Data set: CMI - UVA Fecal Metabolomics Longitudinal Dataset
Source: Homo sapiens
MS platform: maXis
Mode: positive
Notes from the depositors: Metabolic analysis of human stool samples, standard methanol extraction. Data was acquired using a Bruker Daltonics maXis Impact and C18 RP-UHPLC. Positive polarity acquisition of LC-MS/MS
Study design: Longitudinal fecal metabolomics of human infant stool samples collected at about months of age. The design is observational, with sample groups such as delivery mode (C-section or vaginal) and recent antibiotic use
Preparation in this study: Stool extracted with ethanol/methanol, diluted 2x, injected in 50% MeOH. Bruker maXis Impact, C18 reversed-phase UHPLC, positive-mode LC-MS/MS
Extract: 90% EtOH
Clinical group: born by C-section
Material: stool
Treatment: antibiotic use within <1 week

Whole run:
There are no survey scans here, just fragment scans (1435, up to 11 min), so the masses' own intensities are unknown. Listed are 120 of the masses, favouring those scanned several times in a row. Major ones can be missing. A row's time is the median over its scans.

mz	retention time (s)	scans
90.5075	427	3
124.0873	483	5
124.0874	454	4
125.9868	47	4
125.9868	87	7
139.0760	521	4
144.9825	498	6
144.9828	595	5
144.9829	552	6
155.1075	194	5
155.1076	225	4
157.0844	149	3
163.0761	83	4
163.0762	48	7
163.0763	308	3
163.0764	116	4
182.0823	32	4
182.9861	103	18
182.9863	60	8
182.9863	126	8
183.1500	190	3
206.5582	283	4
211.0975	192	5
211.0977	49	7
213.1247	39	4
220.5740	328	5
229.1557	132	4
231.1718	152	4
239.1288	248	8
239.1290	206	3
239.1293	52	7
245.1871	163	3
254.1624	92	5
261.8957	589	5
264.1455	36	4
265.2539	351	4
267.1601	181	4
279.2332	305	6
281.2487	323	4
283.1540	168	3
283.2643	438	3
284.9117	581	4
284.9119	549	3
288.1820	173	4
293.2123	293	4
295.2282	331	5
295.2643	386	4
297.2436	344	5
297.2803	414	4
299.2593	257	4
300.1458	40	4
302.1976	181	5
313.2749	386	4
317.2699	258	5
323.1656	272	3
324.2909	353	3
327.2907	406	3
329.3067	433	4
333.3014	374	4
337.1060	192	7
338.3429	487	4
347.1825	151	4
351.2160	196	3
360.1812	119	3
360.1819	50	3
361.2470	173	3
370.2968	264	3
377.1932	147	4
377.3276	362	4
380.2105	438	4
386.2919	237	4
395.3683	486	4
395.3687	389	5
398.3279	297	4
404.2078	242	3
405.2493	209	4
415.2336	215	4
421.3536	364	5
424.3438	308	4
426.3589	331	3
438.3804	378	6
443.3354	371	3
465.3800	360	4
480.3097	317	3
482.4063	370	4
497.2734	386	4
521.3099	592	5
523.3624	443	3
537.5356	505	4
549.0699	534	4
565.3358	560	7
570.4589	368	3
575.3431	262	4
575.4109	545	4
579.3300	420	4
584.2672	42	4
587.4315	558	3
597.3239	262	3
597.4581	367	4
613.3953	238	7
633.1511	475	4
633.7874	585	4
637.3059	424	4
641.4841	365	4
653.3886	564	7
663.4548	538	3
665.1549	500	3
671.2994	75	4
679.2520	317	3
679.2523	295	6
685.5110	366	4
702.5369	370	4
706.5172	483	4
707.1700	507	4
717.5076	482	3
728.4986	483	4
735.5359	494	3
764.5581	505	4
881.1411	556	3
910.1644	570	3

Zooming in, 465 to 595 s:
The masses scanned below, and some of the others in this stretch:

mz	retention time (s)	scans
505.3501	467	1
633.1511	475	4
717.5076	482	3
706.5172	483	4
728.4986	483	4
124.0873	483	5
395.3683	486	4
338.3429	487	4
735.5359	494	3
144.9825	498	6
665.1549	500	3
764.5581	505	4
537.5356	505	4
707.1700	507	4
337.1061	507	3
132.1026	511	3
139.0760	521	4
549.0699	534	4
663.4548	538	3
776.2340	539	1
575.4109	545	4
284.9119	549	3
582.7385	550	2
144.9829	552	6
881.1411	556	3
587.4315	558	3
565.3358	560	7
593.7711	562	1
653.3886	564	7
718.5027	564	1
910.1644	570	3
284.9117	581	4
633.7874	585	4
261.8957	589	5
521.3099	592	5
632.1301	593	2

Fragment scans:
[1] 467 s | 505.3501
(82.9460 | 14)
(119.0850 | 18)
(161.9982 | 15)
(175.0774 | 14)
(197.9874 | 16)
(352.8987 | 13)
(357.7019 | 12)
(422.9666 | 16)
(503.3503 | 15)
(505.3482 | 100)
By mass alone: 119.0850 C9H11+.

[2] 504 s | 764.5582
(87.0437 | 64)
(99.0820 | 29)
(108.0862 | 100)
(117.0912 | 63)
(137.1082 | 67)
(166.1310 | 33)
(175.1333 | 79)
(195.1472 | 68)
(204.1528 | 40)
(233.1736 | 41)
By mass alone: 137.1082 C8H13N2+, 87.0437 C4H7O2+.

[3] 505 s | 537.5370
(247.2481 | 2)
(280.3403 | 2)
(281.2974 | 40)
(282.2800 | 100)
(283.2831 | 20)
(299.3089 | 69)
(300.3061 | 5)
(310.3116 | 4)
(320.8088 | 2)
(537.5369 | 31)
Tentatively N-[2-(hexadecanoylamino)ethyl]hexadecanamide, CCCCCCCCCCCCCCCC(=O)NCCNC(=O)CCCCCCCCCCCCCCC or a related isomer (C34H68N2O2, [M+H]+). Estimated probability 0.63. Likely class: Fatty Acyls. This scan alone may not settle the call.
Peak assignments:
  537.5369: C34H69N2O2+ precursor
  310.3116: C20H40NO+
  282.2800: C18H36NO+
  281.2974: C18H37N2+

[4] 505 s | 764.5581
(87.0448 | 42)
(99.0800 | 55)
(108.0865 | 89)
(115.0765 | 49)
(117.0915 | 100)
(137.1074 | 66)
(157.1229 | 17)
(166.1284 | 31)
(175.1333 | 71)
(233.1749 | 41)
By mass alone: 157.1229 C9H17O2+, 137.1074 C8H13N2+, 117.0915 C6H13O2+, 115.0765 C6H11O2+, 87.0448 C4H7O2+.

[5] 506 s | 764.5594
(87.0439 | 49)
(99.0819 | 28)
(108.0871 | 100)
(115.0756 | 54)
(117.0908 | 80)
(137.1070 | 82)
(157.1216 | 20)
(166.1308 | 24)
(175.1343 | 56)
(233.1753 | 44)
By mass alone: 137.1070 C8H13N2+, 87.0439 C4H7O2+.

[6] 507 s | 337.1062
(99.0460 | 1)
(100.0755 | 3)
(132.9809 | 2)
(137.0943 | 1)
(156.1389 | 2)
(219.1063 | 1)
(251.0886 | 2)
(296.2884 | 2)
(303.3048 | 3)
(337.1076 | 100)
Composition C18H18NaO5+; not identified further. Another ion of the same compound would help confirm this.

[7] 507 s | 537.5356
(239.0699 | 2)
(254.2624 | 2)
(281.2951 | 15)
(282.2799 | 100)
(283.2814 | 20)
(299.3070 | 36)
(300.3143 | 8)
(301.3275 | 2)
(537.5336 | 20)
Tentatively N-[2-(hexadecanoylamino)ethyl]hexadecanamide, CCCCCCCCCCCCCCCC(=O)NCCNC(=O)CCCCCCCCCCCCCCC or a related isomer (C34H68N2O2, [M+H]+). Estimated probability 0.66. Likely class: Fatty Acyls.
Peak assignments:
  537.5336: C34H69N2O2+ precursor
  299.3070: C18H39N2O+
  282.2799: C18H36NO+
  281.2951: C18H37N2+

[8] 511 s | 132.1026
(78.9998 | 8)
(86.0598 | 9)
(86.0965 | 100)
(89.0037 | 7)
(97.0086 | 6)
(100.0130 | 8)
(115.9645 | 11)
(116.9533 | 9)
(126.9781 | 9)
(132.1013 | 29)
Tentatively Leucine, CC(C)CC(N)C(=O)O or a related isomer (C6H13NO2, [M+H]+). Estimated probability 0.51. Likely class: Carboxylic acids and derivatives.
Peak assignments:
  132.1013: C6H14NO2+ precursor
  86.0965: C5H12N+
  86.0598: C4H8NO+

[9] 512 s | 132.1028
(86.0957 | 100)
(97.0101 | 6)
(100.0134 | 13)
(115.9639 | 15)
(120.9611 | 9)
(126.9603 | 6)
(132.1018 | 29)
Composition C6H14NO2+; not identified further. This scan alone may not settle the call.

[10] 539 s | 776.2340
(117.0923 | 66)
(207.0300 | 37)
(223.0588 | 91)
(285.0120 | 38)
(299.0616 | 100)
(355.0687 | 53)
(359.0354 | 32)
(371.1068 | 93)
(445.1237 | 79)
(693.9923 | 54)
By mass alone: 117.0923 C6H13O2+.

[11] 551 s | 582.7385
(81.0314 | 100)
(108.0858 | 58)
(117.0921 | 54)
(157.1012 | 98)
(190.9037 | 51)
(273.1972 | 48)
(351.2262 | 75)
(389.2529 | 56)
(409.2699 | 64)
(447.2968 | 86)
By mass alone: 157.1012 C12H13+, 117.0921 C6H13O2+.

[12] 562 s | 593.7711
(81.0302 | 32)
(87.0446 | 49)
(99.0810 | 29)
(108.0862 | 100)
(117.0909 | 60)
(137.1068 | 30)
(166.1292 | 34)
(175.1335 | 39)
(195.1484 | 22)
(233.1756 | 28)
By mass alone: 99.0810 C6H11O+, 87.0446 C4H7O2+.

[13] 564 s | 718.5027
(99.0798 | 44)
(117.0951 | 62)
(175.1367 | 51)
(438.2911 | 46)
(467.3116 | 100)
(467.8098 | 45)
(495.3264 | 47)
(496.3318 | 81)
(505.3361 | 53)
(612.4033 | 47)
No confident match or formula.

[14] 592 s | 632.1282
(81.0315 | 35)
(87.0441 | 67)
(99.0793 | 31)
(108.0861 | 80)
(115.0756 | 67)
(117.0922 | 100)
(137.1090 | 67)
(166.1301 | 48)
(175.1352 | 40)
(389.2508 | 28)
By mass alone: 117.0922 C6H13O2+, 87.0441 C4H7O2+.

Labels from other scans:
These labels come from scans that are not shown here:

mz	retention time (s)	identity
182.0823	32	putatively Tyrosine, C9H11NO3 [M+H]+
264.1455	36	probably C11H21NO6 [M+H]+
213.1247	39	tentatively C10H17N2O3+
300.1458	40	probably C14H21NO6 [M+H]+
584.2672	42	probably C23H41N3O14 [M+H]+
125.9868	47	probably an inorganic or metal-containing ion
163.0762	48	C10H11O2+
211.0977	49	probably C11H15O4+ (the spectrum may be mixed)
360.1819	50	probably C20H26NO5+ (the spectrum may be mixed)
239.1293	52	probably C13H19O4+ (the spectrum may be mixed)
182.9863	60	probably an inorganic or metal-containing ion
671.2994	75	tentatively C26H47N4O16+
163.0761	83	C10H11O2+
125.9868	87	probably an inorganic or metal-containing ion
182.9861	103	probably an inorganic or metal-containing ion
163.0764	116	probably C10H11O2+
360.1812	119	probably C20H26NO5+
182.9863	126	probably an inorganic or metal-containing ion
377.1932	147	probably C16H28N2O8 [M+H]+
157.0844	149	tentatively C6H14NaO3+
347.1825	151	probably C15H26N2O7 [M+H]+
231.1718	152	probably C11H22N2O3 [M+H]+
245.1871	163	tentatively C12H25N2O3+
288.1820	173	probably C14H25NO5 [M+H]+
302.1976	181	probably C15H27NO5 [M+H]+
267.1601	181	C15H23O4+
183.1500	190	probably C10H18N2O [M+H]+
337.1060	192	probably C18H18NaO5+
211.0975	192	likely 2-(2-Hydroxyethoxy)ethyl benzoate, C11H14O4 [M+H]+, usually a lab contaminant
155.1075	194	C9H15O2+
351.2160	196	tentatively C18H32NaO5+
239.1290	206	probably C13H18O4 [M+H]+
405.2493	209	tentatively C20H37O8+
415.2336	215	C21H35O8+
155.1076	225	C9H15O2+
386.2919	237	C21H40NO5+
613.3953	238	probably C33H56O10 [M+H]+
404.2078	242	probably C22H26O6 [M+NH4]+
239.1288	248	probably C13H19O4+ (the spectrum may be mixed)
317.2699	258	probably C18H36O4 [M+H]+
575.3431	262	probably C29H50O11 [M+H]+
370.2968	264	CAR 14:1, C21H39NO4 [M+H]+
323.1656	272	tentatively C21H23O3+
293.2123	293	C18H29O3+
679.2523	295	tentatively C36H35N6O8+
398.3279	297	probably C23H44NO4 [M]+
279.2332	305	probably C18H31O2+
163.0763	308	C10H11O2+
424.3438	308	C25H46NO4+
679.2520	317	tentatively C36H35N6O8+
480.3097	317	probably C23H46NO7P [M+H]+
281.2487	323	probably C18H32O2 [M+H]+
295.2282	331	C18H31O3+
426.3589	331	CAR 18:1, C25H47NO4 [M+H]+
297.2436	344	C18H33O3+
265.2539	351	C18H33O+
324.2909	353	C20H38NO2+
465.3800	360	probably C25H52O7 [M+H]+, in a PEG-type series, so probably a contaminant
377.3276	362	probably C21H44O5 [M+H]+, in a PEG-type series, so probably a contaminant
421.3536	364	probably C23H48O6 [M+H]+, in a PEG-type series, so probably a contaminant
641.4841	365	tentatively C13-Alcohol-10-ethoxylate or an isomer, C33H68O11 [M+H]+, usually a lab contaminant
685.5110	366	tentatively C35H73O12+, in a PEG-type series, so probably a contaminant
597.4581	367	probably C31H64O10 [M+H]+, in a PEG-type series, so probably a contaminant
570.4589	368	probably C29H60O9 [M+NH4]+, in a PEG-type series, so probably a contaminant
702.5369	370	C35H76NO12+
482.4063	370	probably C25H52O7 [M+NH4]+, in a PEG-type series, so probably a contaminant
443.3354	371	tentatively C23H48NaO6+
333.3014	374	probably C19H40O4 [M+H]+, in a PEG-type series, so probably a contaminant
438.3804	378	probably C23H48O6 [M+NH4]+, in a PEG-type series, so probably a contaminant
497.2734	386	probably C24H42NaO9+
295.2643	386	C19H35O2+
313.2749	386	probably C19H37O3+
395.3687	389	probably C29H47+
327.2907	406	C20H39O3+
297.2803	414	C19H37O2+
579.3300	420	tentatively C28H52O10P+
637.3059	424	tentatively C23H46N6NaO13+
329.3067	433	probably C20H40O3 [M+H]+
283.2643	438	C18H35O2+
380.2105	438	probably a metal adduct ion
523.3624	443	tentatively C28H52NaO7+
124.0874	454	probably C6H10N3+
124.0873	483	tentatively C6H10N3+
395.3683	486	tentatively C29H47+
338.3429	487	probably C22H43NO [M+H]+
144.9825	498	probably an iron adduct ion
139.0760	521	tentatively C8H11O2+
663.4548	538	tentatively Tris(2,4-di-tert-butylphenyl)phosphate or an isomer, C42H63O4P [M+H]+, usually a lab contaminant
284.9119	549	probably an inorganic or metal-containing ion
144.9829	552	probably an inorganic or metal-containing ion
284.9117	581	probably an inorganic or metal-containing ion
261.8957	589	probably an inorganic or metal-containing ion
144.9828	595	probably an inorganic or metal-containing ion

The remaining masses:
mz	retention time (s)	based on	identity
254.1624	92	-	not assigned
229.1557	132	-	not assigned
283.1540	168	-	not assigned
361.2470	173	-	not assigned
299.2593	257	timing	probably [M+H-H2O]+ of the molecule that gives 317.2699 (C18H36O4)
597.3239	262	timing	probably [M+Na]+ of the molecule that gives 575.3431 (C29H50O11)
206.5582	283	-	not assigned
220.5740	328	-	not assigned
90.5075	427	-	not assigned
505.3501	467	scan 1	not assigned
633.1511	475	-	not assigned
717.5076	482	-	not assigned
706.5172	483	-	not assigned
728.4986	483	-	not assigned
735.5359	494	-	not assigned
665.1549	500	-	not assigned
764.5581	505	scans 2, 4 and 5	not assigned
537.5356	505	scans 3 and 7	tentatively N-[2-(hexadecanoylamino)ethyl]hexadecanamide or an isomer, C34H68N2O2 [M+H]+, usually a lab contaminant
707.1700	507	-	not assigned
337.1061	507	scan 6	probably C18H18NaO5+
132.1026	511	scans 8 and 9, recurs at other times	tentatively Leucine or an isomer, C6H13NO2 [M+H]+ (perhaps background, or a peak's tail)
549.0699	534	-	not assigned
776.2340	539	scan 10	not assigned
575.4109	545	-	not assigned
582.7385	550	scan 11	not assigned
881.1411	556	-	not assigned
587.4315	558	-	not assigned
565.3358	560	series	probably a PEG-type polymer or detergent, in a series 44.026 Da apart in neutral mass
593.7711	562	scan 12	not assigned
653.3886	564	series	probably a PEG-type polymer or detergent, in a series 44.026 Da apart in neutral mass
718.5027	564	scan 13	not assigned
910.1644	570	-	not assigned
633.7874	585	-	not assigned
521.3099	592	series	probably a PEG-type polymer or detergent, in a series 44.026 Da apart in neutral mass
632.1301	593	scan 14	not assigned

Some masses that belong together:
- At 258 s, 2 masses probably come from one molecule, C18H36O4: 317.2699 [M+H]+ and 299.2593 [M+H-H2O]+.
- At 262 s, 2 masses probably come from one molecule, C29H50O11: 575.3431 [M+H]+ and 597.3239 [M+Na]+.